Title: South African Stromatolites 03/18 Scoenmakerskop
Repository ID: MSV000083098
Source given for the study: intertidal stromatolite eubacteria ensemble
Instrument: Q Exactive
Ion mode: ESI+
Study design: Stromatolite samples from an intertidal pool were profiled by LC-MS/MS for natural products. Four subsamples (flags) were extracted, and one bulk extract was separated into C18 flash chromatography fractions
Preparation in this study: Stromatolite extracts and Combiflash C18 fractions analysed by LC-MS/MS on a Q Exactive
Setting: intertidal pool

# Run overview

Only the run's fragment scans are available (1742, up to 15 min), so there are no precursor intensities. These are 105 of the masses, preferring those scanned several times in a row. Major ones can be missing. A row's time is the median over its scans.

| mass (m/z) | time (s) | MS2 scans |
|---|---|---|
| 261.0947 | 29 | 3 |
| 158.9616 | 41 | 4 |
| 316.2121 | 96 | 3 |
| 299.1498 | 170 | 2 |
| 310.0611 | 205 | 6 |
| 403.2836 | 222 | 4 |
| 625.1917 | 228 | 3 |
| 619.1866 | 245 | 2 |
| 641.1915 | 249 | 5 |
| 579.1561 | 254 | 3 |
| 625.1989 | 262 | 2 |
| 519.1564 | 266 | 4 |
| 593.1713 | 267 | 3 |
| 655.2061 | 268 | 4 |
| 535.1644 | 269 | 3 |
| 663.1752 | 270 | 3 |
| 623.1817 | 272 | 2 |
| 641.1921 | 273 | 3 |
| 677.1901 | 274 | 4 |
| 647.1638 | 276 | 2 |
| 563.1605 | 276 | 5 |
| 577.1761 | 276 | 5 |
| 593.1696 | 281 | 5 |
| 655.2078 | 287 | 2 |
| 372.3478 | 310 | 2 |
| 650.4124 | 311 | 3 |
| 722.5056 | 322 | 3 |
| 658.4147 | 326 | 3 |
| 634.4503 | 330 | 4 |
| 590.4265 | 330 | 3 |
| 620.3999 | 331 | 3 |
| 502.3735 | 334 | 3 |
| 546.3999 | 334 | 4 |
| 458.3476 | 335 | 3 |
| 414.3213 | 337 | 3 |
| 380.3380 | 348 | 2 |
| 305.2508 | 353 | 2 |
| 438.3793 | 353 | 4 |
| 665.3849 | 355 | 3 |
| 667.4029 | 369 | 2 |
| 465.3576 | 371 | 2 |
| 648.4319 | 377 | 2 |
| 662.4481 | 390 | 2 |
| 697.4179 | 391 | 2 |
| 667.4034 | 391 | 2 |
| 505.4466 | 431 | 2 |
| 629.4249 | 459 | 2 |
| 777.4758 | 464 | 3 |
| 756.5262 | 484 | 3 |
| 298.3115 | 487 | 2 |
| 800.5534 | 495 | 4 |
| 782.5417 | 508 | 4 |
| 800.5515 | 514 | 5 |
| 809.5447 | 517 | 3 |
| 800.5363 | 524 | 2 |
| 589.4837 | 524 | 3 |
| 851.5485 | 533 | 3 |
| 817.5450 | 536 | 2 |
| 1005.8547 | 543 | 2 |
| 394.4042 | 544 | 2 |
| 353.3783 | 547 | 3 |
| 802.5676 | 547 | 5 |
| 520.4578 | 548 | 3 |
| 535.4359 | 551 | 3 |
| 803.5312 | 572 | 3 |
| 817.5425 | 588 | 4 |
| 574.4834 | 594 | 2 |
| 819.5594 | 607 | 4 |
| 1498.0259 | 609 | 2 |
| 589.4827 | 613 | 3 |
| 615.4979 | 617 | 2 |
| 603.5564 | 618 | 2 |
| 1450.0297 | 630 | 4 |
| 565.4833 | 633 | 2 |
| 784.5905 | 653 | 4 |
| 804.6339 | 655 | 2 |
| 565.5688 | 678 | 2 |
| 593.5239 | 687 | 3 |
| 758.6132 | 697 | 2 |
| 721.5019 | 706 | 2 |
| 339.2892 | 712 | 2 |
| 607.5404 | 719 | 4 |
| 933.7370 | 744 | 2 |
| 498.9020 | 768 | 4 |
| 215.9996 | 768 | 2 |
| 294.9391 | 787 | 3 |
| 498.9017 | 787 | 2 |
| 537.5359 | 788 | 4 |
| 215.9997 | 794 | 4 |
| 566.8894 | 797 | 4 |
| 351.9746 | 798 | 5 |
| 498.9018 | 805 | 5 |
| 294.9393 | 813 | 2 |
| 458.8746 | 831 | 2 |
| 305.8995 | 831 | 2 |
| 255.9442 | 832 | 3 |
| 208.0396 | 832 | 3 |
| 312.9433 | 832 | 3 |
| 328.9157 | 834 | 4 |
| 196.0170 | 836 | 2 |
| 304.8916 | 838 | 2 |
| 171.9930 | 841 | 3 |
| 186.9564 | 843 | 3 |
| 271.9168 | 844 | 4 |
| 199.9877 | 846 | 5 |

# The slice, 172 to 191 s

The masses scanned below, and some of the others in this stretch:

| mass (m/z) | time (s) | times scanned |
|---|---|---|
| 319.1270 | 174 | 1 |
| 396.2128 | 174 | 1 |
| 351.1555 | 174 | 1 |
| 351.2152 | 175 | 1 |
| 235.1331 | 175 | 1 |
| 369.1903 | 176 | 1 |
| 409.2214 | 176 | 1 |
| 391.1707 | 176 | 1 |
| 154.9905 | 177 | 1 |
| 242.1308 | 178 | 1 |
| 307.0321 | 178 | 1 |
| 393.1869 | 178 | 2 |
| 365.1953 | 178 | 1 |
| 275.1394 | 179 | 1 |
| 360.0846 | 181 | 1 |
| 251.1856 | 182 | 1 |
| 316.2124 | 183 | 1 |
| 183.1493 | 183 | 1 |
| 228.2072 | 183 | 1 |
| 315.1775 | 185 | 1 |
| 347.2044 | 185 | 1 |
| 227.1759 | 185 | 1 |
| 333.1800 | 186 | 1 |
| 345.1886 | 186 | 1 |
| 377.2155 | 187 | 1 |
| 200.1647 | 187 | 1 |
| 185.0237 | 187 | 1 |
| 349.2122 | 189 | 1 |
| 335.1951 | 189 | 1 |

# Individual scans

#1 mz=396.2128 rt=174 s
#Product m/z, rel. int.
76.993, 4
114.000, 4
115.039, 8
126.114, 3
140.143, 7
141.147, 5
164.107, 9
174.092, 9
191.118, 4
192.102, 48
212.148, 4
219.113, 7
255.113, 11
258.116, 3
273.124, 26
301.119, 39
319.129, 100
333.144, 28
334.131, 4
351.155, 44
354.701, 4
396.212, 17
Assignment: Losses from the precursor: C2H7N to 351.155. By mass alone: 164.107 C10H14NO+, 140.143 C9H18N+, 115.039 C5H7O3+. Tentative formulas, best first: C19H30N3O6+ 0.29. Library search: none.

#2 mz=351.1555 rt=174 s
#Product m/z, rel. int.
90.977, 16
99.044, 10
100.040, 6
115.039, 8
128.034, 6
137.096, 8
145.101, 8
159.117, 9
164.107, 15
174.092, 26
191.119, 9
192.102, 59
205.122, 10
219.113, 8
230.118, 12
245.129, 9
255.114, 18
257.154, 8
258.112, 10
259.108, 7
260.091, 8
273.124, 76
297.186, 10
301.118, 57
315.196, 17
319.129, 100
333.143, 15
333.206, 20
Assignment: Ion C17H23N2O6+, likely [M+H]+ of C17H22N2O6; structure open.
Peaks:
- 99.044: C5H7O2+
- 100.040: C4H6NO2+
- 115.039: C5H7O3+
- 128.034: C5H6NO3+
- 137.096: C9H13O+
- 145.101: C11H13+
- 159.117: C12H15+ (loss of C5H8N2O6)
- 164.107: C10H14NO+ (loss of C7H9NO5)
- 174.092: C11H12NO+ (loss of C6H11NO5)
- 191.119: C11H15N2O+ (loss of C6H8O5)
- 192.102: C11H14NO2+ (loss of C6H9NO4)
- 205.122: C13H17O2+ (loss of C4H6N2O4)
- 219.113: C12H15N2O2+ (loss of C5H8O4)
- 230.118: C14H16NO2+ (loss of C3H7NO4)
- 245.129: C14H17N2O2+ (loss of C3H6O4)
- 255.114: C15H15N2O2+
- 258.112: C15H16NO3+ (loss of C2H7NO3)
- 259.108: C14H15N2O3+ (loss of C3H8O3)
- 260.091: C14H14NO4+ (loss of C3H9NO2)
- 273.124: C15H17N2O3+ (loss of C2H6O3)
- 301.118: C16H17N2O4+
- 319.129: C16H19N2O5+ (loss of CH4O)

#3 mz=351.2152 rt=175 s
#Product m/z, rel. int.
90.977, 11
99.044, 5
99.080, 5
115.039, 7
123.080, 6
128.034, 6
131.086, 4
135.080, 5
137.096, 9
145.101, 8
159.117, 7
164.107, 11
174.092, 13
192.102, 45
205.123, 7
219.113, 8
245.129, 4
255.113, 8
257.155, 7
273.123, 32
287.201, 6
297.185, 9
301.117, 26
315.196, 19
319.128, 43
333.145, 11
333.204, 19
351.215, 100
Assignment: Best ion formula, uncertain: C20H31O5+. This spectrum alone may not be enough to confirm it. Much of the strong signal is not assigned to this ion.

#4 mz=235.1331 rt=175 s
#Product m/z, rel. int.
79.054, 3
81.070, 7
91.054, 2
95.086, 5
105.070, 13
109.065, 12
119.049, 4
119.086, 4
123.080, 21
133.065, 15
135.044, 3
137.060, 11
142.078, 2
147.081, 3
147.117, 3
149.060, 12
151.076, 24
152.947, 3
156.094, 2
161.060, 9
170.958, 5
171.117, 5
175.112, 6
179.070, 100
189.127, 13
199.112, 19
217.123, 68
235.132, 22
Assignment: Ion C14H19O3+, likely [M+H]+ of C14H18O3; structure open.
Peaks:
- 81.070: C6H9+ (loss of C8H10O3)
- 95.086: C7H11+ (loss of C7H8O3)
- 105.070: C8H9+ (loss of C6H10O3)
- 109.065: C7H9O+ (loss of C7H10O2)
- 119.049: C8H7O+ (loss of C6H12O2)
- 123.080: C8H11O+ (loss of C6H8O2)
- 133.065: C9H9O+ (loss of C5H10O2)
- 137.060: C8H9O2+ (loss of C6H10O)
- 149.060: C9H9O2+ (loss of C5H10O)
- 151.076: C9H11O2+ (loss of C5H8O)
- 161.060: C10H9O2+ (loss of C4H10O)
- 171.117: C13H15+ (loss of CH2O2 + H2O)
- 175.112: C12H15O+ (loss of C2H4O2)
- 179.070: C10H11O3+ (loss of C4H8)
- 189.127: C13H17O+ (loss of CH2O2)
- 199.112: C14H15O+ (loss of 2 H2O)
- 217.123: C14H17O2+ (loss of H2O)
- 235.132: precursor

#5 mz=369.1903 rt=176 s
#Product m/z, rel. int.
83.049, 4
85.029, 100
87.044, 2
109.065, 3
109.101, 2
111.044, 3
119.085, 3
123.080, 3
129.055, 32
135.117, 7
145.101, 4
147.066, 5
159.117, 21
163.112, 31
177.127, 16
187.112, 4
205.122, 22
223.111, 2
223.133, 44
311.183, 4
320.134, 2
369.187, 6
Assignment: Ion C19H29O7+, likely [M+H]+ of C19H28O7; structure open.
Peaks:
- 85.029: C4H5O2+
- 129.055: C6H9O3+
- 135.117: C10H15+
- 145.101: C11H13+
- 147.066: C6H11O4+
- 159.117: C12H15+
- 163.112: C11H15O+
- 177.127: C12H17O+ (loss of C7H12O6)
- 205.122: C13H17O2+ (loss of C6H12O5)
- 223.133: C13H19O3+ (loss of C6H10O4)
- 369.187: precursor

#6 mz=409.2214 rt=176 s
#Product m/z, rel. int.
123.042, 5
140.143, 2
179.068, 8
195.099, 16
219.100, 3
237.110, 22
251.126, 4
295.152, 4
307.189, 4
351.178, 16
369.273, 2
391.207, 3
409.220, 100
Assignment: By mass alone: 140.143 C9H18N+. Tentative formulas, best first: C20H34NaO7+ 0.10. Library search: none.

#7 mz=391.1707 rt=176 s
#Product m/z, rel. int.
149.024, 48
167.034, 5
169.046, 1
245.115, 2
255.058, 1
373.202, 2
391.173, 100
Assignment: Tentative formulas, best first: C16H27N2O9+ 0.25. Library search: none.

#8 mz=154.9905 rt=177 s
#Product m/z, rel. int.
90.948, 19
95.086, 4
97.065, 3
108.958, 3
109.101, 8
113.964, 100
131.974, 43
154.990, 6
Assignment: Reads as iron adduct ion (FeC4H7N2O+).

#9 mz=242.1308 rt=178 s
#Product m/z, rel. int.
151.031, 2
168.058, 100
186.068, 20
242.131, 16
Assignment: Putatively threo-Dihydrobupropion (C13H20ClNO, [M+H]+): CC(NC(C)(C)C)C(O)c1cccc(Cl)c1.
Peaks:
- 168.058: C9H11ClN+ (loss of C4H10O)
- 186.068: C9H13ClNO+ from *NC(C)C(O)c1cccc(Cl)c1
- 242.131: precursor

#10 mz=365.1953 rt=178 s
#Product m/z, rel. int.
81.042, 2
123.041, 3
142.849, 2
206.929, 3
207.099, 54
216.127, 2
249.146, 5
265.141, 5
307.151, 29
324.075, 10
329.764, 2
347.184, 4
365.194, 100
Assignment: Tentative formulas, best first: C18H30NaO6+ 0.17. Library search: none.

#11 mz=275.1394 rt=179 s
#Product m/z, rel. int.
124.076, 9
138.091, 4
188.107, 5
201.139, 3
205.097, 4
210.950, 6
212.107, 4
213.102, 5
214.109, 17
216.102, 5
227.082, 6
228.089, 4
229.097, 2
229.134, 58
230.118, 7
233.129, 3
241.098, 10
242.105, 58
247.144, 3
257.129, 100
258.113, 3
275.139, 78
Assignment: Ion C15H19N2O3+, likely [M+H]+ of C15H18N2O3; structure open.
Peaks:
- 124.076: C7H10NO+ (loss of C8H9NO2)
- 188.107: C12H14NO+ (loss of C3H5NO2)
- 213.102: C13H13N2O+ (loss of C2H6O2)
- 214.109: C13H14N2O+•
- 216.102: C13H14NO2+ (loss of C2H5NO)
- 227.082: C13H11N2O2+
- 229.134: C14H17N2O+ (loss of CH2O2)
- 230.118: C14H16NO2+ (loss of CH3NO)
- 241.098: C14H13N2O2+
- 242.105: C14H14N2O2+•
- 257.129: C15H17N2O2+ (loss of H2O)
- 275.139: precursor

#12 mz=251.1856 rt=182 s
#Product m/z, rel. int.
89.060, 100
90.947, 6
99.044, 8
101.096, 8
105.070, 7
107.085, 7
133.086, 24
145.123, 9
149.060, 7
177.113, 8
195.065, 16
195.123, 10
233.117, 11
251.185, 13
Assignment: Tentative: Tetraethyleneglycol monobutyl ether (C12H26O5, [M+H]+), C(COCCOCCO)OCCOCCCC, or a close isomer.
Peaks:
- 89.060: C4H9O2+ (loss of C8H18O3)
- 101.096: C6H13O+ (loss of C6H14O4)
- 133.086: C6H13O3+ (loss of C6H14O2)
- 145.123: C8H17O2+ (loss of C4H10O3)
- 177.113: C8H17O4+ (loss of C4H10O)
- 195.123: C8H19O5+ (loss of C4H8)
- 251.185: precursor

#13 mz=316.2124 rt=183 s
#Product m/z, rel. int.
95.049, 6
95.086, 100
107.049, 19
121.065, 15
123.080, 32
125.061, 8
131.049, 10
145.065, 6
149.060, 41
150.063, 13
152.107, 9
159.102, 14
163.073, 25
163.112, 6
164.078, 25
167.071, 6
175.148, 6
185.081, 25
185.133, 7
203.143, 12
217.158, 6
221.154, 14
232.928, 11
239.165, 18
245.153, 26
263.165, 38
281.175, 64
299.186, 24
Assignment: Ion C16H30NO5+, likely [M+NH4]+ of C16H26O5; structure open.
Peaks:
- 95.049: C6H7O+
- 95.086: C7H11+
- 107.049: C7H7O+
- 121.065: C8H9O+
- 123.080: C8H11O+ (loss of C8H19NO4)
- 125.061: C7H9O2+ (loss of C9H21NO3)
- 131.049: C9H7O+
- 145.065: C10H9O+
- 149.060: C9H9O2+
- 152.107: C9H14NO+ (loss of C7H16O4)
- 159.102: C8H15O3+ (loss of C8H15NO2)
- 163.112: C11H15O+
- 167.071: C9H11O3+
- 175.148: C13H19+
- 185.081: C9H13O4+ (loss of C7H17NO)
- 185.133: C14H17+
- 203.143: C14H19O+
- 217.158: C15H21O+
- 221.154: C14H21O2+
- 239.165: C14H23O3+ (loss of C2H7NO2)
- 263.165: C16H23O3+ (loss of 2 H2O + NH3)
- 281.175: C16H25O4+ (loss of H2O + NH3)
- 299.186: C16H27O5+ (loss of NH3)
Ranked candidates for C16H26O5 [M+NH4]+:
- 16% 13,14-dihydro-15-keto-tetranor Prostaglandin D2, CCCCCC(=O)CCC1C(=O)CC(O)C1CCC(=O)O
- 84% other

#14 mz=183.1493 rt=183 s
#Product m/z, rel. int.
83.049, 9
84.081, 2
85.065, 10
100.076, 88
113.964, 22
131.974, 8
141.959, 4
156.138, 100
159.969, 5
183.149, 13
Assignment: Ion C10H19N2O+, likely [M+H]+ of C10H18N2O; structure open.
Peaks:
- 83.049: C5H7O+ (loss of C5H12N2)
- 85.065: C5H9O+ (loss of C5H10N2)
- 100.076: C5H10NO+ (loss of C5H9N)
- 156.138: C9H18NO+ (loss of HCN)
- 183.149: precursor

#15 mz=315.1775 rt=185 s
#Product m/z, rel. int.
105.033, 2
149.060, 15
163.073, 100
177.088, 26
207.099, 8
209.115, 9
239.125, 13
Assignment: Composition C12H23N6O4+; not identified further. Another ion of the same compound would help confirm this.
Peaks:
- 163.073: C6H7N6+
- 209.115: C8H13N6O+ (loss of C4H10O3)
- 239.125: C9H15N6O2+ (loss of C3H8O2)

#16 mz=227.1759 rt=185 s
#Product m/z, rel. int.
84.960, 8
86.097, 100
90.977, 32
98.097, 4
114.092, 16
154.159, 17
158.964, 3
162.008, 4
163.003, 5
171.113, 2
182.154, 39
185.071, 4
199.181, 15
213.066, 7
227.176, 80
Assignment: Ion C12H23N2O2+, likely [M+H]+ of C12H22N2O2; structure open.
Peaks:
- 86.097: C5H12N+ (loss of C7H11NO2)
- 98.097: C6H12N+ (loss of C6H11NO2)
- 114.092: C6H12NO+ (loss of C6H11NO)
- 154.159: C10H20N+ (loss of C2H3NO2)
- 182.154: C11H20NO+ (loss of CH3NO)
- 199.181: C11H23N2O+ (loss of CO)
- 227.176: precursor
Ranked candidates for C12H22N2O2 [M+H]+:
- 44% Cyclo(L-leucyl-leucyl), CC(C)CC1NC(=O)C(CC(C)C)NC1=O
- 10% Cyclo-(Leu-Ile), CCC(C)C1N=C(O)C(CC(C)C)N=C1O
- 6% cyclo(L-isoleucyl-isoleucyl), CCC(C)C1NC(=O)C(C(C)CC)NC1=O
- 40% other

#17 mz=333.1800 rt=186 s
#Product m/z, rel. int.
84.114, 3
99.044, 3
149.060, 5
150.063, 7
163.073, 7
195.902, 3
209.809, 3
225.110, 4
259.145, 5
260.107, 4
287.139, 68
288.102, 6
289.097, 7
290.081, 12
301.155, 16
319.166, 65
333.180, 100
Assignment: Ion C18H25N2O4+, likely [M+H]+ of C18H24N2O4; structure open.
Peaks:
- 99.044: C5H7O2+
- 149.060: C9H9O2+ (loss of C9H16N2O2)
- 259.145: C15H19N2O2+ (loss of C3H6O2)
- 287.139: C16H19N2O3+ (loss of C2H6O)
- 301.155: C17H21N2O3+ (loss of CH4O)
- 319.166: C17H23N2O4+ (loss of CH2)
- 333.180: precursor

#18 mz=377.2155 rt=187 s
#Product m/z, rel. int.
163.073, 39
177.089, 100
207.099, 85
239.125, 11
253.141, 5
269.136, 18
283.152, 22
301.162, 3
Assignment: Level 2: C14H28N6O6 | [M+H]+ | COCN(CO)c1nc(N(COC)COC)nc(N(COC)COC)n1.
Peaks:
- 163.073: C6H7N6+
- 177.089: C7H9N6+
- 207.099: C8H11N6O+
- 283.152: C11H19N6O3+
- 301.162: C11H21N6O4+ (loss of C3H8O2)

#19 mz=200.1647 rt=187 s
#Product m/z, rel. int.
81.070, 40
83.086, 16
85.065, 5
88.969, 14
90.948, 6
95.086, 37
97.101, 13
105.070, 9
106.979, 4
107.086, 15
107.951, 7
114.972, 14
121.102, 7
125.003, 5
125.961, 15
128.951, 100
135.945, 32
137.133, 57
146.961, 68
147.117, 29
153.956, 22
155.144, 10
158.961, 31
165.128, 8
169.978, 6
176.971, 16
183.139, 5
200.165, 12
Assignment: Best ion formula, uncertain: C11H22NO2+. Much of the strong signal is not assigned to this ion.

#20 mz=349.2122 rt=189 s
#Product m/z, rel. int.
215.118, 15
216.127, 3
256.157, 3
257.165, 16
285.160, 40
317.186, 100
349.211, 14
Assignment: Ion C19H29N2O4+, likely [M+H]+ of C19H28N2O4; structure open.
Peaks:
- 215.118: C13H15N2O+ (loss of C6H14O3)
- 257.165: C16H21N2O+ (loss of C3H8O3)
- 285.160: C17H21N2O2+
- 317.186: C18H25N2O3+ (loss of CH4O)
- 349.211: precursor

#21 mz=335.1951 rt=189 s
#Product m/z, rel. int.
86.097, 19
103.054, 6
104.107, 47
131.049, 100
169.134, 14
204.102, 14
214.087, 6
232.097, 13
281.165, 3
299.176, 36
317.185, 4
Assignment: By mass alone: 169.134 C9H17N2O+, 104.107 C5H14NO+, 103.054 C8H7+, 86.097 C5H12N+. No confident formula. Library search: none.

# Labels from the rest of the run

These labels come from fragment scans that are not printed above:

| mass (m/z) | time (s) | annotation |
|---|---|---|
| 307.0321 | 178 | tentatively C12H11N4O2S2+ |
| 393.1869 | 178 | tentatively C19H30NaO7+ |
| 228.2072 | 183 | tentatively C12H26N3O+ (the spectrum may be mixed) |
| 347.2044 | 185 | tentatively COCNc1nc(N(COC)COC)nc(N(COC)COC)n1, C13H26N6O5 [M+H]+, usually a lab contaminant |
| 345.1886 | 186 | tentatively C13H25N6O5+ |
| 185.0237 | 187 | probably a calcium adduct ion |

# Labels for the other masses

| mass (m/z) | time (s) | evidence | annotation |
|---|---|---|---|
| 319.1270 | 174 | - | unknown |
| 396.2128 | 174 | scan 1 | unknown |
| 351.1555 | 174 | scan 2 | probably C17H22N2O6 [M+H]+ |
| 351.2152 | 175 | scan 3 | tentatively C20H31O5+ (the spectrum may be mixed) |
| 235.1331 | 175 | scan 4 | probably C14H18O3 [M+H]+ |
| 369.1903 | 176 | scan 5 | probably C19H28O7 [M+H]+ |
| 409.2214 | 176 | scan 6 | unknown |
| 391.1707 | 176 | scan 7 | unknown |
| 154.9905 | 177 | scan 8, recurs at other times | probably an iron adduct ion (perhaps background, or a peak's tail) |
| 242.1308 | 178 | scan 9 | putatively threo-Dihydrobupropion, C13H20ClNO [M+H]+ |
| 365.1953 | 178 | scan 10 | unknown |
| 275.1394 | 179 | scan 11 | probably C15H18N2O3 [M+H]+ |
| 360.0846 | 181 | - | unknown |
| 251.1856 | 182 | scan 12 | tentatively Tetraethyleneglycol monobutyl ether or an isomer, C12H26O5 [M+H]+, usually a lab contaminant |
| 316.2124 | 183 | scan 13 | probably C16H26O5 [M+NH4]+ |
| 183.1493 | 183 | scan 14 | probably C10H18N2O [M+H]+ |
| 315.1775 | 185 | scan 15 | probably C12H23N6O4+ |
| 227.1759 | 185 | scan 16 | probably C12H22N2O2 [M+H]+ |
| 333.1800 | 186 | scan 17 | probably C18H24N2O4 [M+H]+ |
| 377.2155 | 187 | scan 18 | putatively COCN(CO)c1nc(N(COC)COC)nc(N(COC)COC)n1, C14H28N6O6 [M+H]+, usually a lab contaminant |
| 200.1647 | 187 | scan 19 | tentatively C11H22NO2+ (the spectrum may be mixed) |
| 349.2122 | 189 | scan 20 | probably C19H28N2O4 [M+H]+ |
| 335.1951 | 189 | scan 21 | unknown |